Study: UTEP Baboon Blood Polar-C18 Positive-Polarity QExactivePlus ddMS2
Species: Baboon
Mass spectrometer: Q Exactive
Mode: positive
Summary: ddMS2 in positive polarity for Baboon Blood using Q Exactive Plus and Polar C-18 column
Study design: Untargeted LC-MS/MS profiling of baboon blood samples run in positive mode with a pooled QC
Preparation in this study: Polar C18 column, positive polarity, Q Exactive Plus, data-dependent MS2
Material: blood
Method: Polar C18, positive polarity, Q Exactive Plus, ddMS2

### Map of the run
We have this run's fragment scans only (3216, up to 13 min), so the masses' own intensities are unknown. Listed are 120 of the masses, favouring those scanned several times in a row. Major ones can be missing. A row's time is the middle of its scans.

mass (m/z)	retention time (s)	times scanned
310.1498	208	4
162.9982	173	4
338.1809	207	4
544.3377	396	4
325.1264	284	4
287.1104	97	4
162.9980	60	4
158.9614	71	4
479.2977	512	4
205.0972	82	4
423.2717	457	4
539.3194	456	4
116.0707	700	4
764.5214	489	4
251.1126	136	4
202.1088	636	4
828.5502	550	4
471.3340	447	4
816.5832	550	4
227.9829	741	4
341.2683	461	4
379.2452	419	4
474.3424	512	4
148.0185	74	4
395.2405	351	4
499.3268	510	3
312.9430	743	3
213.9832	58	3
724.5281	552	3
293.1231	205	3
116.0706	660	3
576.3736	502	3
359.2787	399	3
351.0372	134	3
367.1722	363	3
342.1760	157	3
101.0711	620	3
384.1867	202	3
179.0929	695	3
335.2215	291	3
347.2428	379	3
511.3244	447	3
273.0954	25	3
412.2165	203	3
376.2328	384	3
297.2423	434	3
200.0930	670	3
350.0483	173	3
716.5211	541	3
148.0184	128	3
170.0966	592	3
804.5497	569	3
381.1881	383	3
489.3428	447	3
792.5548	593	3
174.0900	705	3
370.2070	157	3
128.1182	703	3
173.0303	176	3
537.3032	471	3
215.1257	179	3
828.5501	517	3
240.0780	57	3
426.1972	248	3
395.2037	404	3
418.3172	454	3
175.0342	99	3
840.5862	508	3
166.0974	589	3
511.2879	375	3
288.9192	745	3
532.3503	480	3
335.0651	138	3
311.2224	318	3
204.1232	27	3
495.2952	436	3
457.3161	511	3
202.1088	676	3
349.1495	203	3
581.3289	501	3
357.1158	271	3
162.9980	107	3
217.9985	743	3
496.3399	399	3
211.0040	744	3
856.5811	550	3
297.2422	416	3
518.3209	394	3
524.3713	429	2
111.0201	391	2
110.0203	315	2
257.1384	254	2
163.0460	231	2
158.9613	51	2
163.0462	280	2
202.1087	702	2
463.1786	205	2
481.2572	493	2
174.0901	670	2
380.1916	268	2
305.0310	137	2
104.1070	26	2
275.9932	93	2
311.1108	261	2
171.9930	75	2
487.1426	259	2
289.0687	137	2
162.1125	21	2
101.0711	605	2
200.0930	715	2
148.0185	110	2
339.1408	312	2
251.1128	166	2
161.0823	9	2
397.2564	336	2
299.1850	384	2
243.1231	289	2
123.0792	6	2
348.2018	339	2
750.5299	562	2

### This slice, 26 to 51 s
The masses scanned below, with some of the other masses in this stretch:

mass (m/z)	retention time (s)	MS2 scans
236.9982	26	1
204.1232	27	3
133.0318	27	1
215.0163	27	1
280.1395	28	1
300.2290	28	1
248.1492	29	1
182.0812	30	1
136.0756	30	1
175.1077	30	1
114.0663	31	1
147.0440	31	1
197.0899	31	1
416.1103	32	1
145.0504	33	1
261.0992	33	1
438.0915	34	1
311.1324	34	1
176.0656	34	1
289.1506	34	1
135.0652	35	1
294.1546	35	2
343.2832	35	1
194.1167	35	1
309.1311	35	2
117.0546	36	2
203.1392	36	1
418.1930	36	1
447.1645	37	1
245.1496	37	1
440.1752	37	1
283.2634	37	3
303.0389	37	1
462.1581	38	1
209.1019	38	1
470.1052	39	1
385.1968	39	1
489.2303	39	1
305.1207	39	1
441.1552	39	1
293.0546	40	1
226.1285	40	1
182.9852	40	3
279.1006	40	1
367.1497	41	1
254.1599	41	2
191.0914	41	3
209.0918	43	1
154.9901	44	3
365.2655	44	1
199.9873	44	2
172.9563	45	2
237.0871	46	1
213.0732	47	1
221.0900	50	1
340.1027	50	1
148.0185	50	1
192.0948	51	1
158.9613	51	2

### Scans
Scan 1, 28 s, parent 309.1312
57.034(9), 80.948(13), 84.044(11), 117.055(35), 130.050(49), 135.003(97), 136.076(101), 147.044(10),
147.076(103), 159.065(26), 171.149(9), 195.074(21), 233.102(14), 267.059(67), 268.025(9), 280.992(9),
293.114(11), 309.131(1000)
Fragments with one fitting formula: 171.149 C9H19N2O+, 159.065 C7H11O4+, 147.076 C5H11N2O3+, 136.076 C8H10NO+, 130.050 C5H8NO3+, 117.055 C5H9O3+, 84.044 C4H6NO+, 57.034 C3H5O+. Commonly read as 136.076 (tyrosine immonium), though other structures fit. Formula: undetermined. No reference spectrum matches.

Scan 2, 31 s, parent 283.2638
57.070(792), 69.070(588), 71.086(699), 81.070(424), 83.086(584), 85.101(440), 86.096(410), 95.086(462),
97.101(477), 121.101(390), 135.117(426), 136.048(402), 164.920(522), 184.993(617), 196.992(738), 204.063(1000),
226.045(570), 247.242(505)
Precursor loses 2 H2O to 247.242. Fragments with one fitting formula: 97.101 C7H13+, 95.086 C7H11+, 85.101 C6H13+, 83.086 C6H11+, 81.070 C6H9+, 71.086 C5H11+, 69.070 C5H9+, 57.070 C4H9+. Formula: undetermined. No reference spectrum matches.

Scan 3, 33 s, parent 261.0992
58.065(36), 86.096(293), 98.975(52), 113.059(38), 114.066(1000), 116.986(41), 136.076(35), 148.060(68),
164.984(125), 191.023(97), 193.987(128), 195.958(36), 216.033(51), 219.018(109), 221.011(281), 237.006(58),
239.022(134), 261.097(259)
Fragments with one fitting formula: 114.066 C4H8N3O+, 86.096 C5H12N+. Commonly read as 86.096 (leucine or isoleucine immonium), though other structures fit. Formula: undetermined. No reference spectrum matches.

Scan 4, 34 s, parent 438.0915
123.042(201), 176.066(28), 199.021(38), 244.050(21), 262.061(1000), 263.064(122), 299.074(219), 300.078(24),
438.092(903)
Tentative composition C18H22ClNNaO8+. This ion alone may not settle the call. Estimated probability 0.68.
Peaks:
- 123.042 C5H8NaO2+
- 262.061 C12H14ClNNaO2+ loss of C6H8O6
- 299.074 C11H16NaO8+ loss of C7H6ClN
- 438.092 precursor

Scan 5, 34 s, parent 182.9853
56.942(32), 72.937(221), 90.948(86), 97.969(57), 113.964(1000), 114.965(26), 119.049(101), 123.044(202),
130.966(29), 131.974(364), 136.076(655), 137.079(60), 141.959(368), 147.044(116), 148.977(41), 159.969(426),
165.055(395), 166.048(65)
Reads as iron adduct ion (FeC5H7N2O2+). Estimated probability 0.77.

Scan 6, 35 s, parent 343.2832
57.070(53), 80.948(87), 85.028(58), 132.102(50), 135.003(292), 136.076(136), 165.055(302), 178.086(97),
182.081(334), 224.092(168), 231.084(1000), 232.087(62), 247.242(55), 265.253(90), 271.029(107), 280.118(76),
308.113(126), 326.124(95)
Tentative composition C20H39O4+. A better scan would help confirm this. Much of the strong signal is not assigned to this ion.

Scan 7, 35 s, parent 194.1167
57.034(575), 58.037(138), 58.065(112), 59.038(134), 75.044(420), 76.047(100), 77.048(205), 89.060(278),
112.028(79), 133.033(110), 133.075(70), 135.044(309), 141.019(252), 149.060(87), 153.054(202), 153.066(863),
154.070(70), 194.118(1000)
Tentative composition C11H16NO2+. A better scan would help confirm this.

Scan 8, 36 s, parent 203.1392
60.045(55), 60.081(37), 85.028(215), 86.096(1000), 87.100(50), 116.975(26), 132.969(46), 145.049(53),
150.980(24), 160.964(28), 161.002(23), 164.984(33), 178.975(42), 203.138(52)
Tentative composition C9H19N2O3+. A better scan would help confirm this. Estimated probability 0.78.
Peaks:
- 60.045 C2H6NO+ loss of C7H13NO2
- 85.028 C4H5O2+ loss of C5H14N2O
- 86.096 C5H12N+ loss of C4H7NO3
- 203.138 precursor

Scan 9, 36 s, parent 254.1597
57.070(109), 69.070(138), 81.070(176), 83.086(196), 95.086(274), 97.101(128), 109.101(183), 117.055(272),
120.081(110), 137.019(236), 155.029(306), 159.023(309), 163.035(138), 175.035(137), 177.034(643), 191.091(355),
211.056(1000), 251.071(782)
Fragments with one fitting formula: 57.070 C4H9+. Formula: undetermined. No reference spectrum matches.

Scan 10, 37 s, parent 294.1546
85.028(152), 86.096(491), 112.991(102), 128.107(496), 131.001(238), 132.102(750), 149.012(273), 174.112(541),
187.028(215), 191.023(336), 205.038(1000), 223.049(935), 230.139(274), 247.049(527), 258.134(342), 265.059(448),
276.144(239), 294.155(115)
Tentative composition C12H24NO7+.

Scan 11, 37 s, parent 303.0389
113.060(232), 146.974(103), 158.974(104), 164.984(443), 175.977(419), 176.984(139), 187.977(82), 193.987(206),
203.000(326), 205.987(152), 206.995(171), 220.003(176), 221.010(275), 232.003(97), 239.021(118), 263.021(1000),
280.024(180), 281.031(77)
Reads as iron adduct ion (FeC10H17NO6+). Estimated probability 0.80.

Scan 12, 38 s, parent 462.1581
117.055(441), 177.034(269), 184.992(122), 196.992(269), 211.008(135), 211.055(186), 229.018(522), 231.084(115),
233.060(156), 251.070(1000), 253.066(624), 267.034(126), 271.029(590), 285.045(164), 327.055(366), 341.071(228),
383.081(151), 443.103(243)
Fragments with one fitting formula: 117.055 C5H9O3+. Formula: undetermined. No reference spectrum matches.

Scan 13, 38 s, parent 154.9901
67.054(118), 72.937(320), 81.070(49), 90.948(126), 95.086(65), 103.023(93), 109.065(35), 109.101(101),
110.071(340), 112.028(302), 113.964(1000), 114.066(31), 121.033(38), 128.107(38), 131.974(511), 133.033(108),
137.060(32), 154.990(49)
Reads as iron adduct ion (FeC4H7N2O+). Estimated probability 0.95.

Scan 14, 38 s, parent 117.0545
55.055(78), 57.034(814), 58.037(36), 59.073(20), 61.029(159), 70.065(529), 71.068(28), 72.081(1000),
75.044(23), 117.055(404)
Precursor loses C2H4O2 to 57.034. Fragments with one fitting formula: 61.029 C2H5O2+, 57.034 C3H5O+, 55.055 C4H7+. Formula: undetermined. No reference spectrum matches.

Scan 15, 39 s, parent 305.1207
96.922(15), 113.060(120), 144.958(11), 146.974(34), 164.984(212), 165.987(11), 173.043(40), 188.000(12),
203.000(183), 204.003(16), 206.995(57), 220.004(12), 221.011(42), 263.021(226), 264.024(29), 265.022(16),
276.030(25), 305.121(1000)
Reads as calcium adduct ion (CaC11H25N2O3S+). Estimated probability 0.51.

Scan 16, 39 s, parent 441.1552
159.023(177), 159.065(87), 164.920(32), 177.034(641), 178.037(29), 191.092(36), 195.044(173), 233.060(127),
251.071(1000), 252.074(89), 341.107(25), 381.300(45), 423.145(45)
Fragments with one fitting formula: 159.065 C7H11O4+. Formula: undetermined. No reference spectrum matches.

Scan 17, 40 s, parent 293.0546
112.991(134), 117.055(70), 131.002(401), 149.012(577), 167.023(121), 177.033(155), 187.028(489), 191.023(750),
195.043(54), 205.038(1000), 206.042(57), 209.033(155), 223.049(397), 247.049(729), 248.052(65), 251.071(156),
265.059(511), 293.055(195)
Precursor loses CO to 265.059, CH2O2 to 247.049, C6H10O5 to 131.002, C6H12O6 to 112.991. Fragments with one fitting formula: 117.055 C5H9O3+. Formula: undetermined. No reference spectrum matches.

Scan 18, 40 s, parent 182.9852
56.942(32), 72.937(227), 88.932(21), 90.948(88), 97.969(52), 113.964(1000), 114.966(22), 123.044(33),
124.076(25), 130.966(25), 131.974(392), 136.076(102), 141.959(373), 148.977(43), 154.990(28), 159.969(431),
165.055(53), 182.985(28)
Likely inorganic or metal-containing ion. Estimated probability 0.80.

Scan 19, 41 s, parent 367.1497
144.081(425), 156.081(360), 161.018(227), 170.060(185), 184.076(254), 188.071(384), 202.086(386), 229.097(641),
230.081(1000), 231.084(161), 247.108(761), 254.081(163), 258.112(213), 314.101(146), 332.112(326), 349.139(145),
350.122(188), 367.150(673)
Likely 1-beta-D-Glucopyranosyl-L-tryptophan, NC(Cc1cn(C2OC(CO)C(O)C(O)C2O)c2ccccc12)C(=O)O or a close isomer (C17H22N2O7, [M+H]+). Estimated probability 0.75.
Peaks:
- 144.081 C10H10N+
- 156.081 C11H10N+
- 161.018 C4H5N2O5+
- 170.060 C11H8NO+ loss of C6H15NO6
- 184.076 C12H10NO+ loss of C5H13NO6
- 188.071 C11H10NO2+ loss of C6H13NO5
- 202.086 C12H12NO2+ loss of C5H11NO5
- 229.097 C13H13N2O2+ loss of C4H10O5
- 230.081 C13H12NO3+ loss of C4H11NO4
- 247.108 C13H15N2O3+ loss of C4H8O4
- 254.081 C15H12NO3+
- 258.112 C15H16NO3+ loss of C2H7NO4
- 314.101 C17H16NO5+ loss of 2 H2O + NH3
- 332.112 C17H18NO6+ loss of H2O + NH3
- 349.139 C17H21N2O6+ loss of H2O
- 367.150 precursor

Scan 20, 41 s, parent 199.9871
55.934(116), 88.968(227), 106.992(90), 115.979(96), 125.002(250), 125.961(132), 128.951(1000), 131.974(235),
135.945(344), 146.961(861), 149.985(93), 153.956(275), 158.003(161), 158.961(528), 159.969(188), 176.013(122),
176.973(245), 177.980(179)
Likely inorganic or metal-containing ion. Estimated probability 0.80.

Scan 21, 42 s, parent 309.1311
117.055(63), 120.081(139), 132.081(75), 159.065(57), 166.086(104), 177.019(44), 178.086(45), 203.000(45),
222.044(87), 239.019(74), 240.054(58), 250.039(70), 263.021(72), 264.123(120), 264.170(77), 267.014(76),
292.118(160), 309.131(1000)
Fragments with one fitting formula: 132.081 C9H10N+, 120.081 C8H10N+, 117.055 C5H9O3+. Commonly read as 120.081 (phenylalanine immonium), though other structures fit. Formula: undetermined. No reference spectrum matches.

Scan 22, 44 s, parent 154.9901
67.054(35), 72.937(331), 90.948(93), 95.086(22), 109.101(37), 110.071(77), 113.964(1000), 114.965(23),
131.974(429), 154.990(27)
Likely inorganic or metal-containing ion. Estimated probability 0.80.

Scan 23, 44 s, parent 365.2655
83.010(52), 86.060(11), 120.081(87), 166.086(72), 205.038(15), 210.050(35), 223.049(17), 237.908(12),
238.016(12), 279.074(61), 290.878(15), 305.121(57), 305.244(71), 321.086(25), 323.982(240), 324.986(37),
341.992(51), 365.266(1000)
Precursor loses C2H4O2 to 305.244. Fragments with one fitting formula: 120.081 C8H10N+. Commonly read as 120.081 (phenylalanine immonium), though other structures fit. Formula: undetermined. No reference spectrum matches.

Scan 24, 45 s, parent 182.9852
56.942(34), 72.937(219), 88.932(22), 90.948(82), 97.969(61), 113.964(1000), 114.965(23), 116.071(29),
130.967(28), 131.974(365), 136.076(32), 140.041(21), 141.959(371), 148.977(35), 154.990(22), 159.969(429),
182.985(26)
Likely inorganic or metal-containing ion. Estimated probability 0.80.

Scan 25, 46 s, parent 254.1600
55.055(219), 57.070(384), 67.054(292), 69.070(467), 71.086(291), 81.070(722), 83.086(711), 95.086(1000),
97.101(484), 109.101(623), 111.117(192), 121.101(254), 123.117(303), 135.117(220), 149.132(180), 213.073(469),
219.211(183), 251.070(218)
Tentative composition C10H24NO6+. The call may need more than this one scan. Estimated probability 0.59.
Peaks:
- 55.055 C4H7+
- 57.070 C4H9+ loss of C6H15NO6
- 67.054 C5H7+
- 69.070 C5H9+
- 71.086 C5H11+ loss of C5H13NO6
- 81.070 C6H9+
- 83.086 C6H11+
- 95.086 C7H11+
- 97.101 C7H13+
- 109.101 C8H13+
- 111.117 C8H15+
- 121.101 C9H13+
- 123.117 C9H15+

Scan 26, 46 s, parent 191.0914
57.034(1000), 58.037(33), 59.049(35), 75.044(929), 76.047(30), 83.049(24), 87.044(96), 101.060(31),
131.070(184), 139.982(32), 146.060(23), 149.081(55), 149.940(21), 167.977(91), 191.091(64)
Ion C8H15O5+, likely [M+H]+ of C8H14O5; structure open. Estimated probability 0.78.
Peaks:
- 57.034 C3H5O+ loss of C5H10O4
- 75.044 C3H7O2+ loss of C5H8O3
- 87.044 C4H7O2+ loss of C4H8O3
- 131.070 C6H11O3+ loss of C2H4O2
- 149.081 C6H13O4+ loss of C2H2O
- 191.091 precursor

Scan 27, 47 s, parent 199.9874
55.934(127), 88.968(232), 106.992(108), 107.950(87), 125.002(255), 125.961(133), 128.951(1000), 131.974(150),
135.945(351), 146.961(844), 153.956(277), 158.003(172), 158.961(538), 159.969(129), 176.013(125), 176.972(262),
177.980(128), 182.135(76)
Likely inorganic or metal-containing ion. Estimated probability 0.80.

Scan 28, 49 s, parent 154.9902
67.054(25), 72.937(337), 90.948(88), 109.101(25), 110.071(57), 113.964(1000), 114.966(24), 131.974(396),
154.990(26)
Likely inorganic or metal-containing ion. Estimated probability 0.80.

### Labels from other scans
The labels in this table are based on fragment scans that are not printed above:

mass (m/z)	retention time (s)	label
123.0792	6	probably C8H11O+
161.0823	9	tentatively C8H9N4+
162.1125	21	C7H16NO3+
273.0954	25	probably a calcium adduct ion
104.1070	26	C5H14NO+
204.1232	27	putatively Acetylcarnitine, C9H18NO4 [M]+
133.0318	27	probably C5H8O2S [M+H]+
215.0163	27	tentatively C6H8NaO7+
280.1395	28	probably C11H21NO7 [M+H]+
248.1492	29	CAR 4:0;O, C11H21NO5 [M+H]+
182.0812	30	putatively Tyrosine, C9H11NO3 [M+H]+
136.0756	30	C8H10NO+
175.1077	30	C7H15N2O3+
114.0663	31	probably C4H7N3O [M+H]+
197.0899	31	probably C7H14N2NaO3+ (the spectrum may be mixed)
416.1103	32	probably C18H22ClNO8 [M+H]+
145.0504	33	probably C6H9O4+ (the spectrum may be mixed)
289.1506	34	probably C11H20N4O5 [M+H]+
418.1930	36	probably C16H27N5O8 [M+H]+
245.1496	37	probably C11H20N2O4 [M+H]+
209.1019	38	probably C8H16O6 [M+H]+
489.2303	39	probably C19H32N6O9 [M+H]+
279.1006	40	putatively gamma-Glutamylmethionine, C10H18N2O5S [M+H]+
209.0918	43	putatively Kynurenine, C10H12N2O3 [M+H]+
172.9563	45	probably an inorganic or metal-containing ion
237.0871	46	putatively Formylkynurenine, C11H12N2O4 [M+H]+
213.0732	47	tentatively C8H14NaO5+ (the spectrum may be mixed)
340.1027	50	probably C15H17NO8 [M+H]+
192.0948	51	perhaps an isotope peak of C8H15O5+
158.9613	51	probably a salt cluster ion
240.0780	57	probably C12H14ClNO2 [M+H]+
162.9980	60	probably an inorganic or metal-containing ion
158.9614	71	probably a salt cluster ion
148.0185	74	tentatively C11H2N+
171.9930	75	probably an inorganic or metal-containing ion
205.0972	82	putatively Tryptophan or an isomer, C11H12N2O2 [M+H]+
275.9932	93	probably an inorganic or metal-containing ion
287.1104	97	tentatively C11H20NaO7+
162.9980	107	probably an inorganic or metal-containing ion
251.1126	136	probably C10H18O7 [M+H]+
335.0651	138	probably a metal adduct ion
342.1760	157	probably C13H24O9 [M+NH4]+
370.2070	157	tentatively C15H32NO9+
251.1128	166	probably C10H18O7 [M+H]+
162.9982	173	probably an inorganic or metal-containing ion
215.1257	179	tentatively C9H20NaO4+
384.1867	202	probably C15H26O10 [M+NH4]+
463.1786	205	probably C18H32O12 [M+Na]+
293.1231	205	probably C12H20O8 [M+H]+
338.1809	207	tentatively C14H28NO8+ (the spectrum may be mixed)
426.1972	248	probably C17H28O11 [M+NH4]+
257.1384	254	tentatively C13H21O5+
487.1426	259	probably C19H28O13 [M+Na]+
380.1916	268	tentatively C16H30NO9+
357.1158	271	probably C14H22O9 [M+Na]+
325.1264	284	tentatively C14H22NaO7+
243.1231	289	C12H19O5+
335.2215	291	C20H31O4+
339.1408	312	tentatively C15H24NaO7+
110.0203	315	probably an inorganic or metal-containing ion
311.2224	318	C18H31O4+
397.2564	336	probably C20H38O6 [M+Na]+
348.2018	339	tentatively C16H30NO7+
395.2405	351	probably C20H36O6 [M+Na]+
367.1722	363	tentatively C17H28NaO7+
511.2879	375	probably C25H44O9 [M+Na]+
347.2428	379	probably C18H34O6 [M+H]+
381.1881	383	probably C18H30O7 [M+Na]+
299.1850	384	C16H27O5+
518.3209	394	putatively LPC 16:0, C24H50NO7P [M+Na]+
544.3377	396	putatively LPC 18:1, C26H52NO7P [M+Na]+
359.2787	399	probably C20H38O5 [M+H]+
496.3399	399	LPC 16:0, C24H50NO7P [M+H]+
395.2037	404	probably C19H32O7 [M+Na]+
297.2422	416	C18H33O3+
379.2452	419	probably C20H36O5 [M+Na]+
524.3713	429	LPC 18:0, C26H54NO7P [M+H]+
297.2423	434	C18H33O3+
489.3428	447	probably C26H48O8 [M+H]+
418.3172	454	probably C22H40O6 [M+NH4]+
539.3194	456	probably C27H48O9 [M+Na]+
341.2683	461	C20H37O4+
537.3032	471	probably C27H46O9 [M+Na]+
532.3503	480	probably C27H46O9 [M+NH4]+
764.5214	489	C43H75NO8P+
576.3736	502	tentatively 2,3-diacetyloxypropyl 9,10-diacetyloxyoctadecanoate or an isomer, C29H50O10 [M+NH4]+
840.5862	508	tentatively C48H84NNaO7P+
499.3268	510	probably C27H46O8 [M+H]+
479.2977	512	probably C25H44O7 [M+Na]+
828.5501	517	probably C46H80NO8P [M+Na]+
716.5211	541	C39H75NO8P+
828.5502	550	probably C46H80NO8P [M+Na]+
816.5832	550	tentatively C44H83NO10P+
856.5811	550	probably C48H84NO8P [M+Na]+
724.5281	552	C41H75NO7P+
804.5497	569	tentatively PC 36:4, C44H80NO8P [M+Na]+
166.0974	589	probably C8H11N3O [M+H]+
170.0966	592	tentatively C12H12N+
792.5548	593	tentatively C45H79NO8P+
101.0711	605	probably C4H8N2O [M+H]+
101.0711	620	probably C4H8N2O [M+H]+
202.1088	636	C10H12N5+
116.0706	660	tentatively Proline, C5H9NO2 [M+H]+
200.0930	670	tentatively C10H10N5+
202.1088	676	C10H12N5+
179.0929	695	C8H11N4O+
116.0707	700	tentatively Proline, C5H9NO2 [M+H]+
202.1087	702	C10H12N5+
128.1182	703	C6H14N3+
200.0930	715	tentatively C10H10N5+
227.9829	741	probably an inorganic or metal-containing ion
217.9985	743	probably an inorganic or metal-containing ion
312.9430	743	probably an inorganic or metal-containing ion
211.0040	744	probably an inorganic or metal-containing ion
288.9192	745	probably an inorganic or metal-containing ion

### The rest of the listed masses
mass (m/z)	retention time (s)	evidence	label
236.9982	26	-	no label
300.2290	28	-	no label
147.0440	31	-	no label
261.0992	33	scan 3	no label
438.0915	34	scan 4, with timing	probably [M+Na]+ of the molecule that gives 416.1103 (C18H22ClNO8)
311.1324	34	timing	probably [M+Na]+ of the molecule that gives 289.1506 (C11H20N4O5)
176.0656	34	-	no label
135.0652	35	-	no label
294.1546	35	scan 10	tentatively C12H24NO7+
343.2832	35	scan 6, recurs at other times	tentatively C20H39O4+ (the spectrum may be mixed) (perhaps background, or a peak's tail)
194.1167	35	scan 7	tentatively C11H16NO2+
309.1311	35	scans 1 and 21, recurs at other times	no label (perhaps background, or a peak's tail)
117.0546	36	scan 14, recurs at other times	no label (perhaps background, or a peak's tail)
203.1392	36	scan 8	tentatively C9H19N2O3+
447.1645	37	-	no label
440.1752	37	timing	probably [M+Na]+ of the molecule that gives 418.1930 (C16H27N5O8)
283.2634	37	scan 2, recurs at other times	no label (perhaps background, or a peak's tail)
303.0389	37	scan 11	probably an iron adduct ion
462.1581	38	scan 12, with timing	probably [M+2Na-H]+ of the molecule that gives 418.1930 (C16H27N5O8)
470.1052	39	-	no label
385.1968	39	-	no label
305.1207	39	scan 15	probably a calcium adduct ion
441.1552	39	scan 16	no label
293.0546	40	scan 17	no label
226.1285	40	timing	probably [M+NH4]+ of the molecule that gives 209.1019 (C8H16O6)
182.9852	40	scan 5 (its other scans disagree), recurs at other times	probably an iron adduct ion (perhaps background, or a peak's tail)
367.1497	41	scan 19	likely 1-beta-D-Glucopyranosyl-L-tryptophan or an isomer, C17H22N2O7 [M+H]+
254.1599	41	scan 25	tentatively C10H24NO6+
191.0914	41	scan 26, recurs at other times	probably C8H14O5 [M+H]+ (perhaps background, or a peak's tail)
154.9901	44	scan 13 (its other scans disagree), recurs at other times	probably an iron adduct ion (perhaps background, or a peak's tail)
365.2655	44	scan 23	no label
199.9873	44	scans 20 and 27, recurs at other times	probably an inorganic or metal-containing ion (perhaps background, or a peak's tail)
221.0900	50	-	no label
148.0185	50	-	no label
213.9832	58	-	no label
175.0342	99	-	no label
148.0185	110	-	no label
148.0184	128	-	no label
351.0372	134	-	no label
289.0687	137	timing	probably [M+K]+ of the molecule that gives 251.1126 (C10H18O7)
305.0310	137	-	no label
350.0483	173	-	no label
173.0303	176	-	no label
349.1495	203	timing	probably [M+H-H2O]+ of the molecule that gives 384.1867 (C15H26O10)
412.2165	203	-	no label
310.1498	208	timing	probably [M+NH4]+ of the molecule that gives 293.1231 (C12H20O8)
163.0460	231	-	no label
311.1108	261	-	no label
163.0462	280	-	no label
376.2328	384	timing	probably [M+NH4]+ of the molecule that gives 381.1881 (C18H30O7)
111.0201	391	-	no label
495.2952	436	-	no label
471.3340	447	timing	probably [M+H-H2O]+ of the molecule that gives 489.3428 (C26H48O8)
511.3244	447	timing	probably [M+Na]+ of the molecule that gives 489.3428 (C26H48O8)
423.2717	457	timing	probably [M+Na]+ of the molecule that gives 418.3172 (C22H40O6)
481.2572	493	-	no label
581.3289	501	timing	probably [M+Na]+ of the molecule that gives 576.3736 (C29H50O10)
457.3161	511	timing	probably [M+H]+ of the molecule that gives 479.2977 (C25H44O7)
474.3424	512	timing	probably [M+NH4]+ of the molecule that gives 479.2977 (C25H44O7)
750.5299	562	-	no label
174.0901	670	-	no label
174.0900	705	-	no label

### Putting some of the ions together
- At 32 s, 2 masses probably come from one molecule, C18H22ClNO8: 416.1103 [M+H]+ and 438.0915 [M+Na]+.
- At 34 s, 2 masses probably come from one molecule, C11H20N4O5: 289.1506 [M+H]+ and 311.1324 [M+Na]+.
- At 36 s, 3 masses probably come from one molecule, C16H27N5O8: 418.1930 [M+H]+, 440.1752 [M+Na]+ and 462.1581 [M+2Na-H]+.
- At 38 s, 2 masses probably come from one molecule, C8H16O6: 209.1019 [M+H]+ and 226.1285 [M+NH4]+.
- At 136 s, 2 masses probably come from one molecule, C10H18O7: 251.1126 [M+H]+ and 289.0687 [M+K]+.
- At 202 s, 2 masses probably come from one molecule, C15H26O10: 384.1867 [M+NH4]+ and 349.1495 [M+H-H2O]+.
- At 205 s, 2 masses probably come from one molecule, C12H20O8: 293.1231 [M+H]+ and 310.1498 [M+NH4]+.
- At 383 s, 2 masses probably come from one molecule, C18H30O7: 381.1881 [M+Na]+ and 376.2328 [M+NH4]+.
- At 447 s, 3 masses probably come from one molecule, C26H48O8: 489.3428 [M+H]+, 511.3244 [M+Na]+ and 471.3340 [M+H-H2O]+.
- At 454 s, 2 masses probably come from one molecule, C22H40O6: 418.3172 [M+NH4]+ and 423.2717 [M+Na]+.
- At 502 s, 2 masses probably come from one molecule, tentatively 2,3-diacetyloxypropyl 9,10-diacetyloxyoctadecanoate or an isomer (C29H50O10): 576.3736 [M+NH4]+ and 581.3289 [M+Na]+.
- At 512 s, 3 masses probably come from one molecule, C25H44O7: 479.2977 [M+Na]+, 457.3161 [M+H]+ and 474.3424 [M+NH4]+.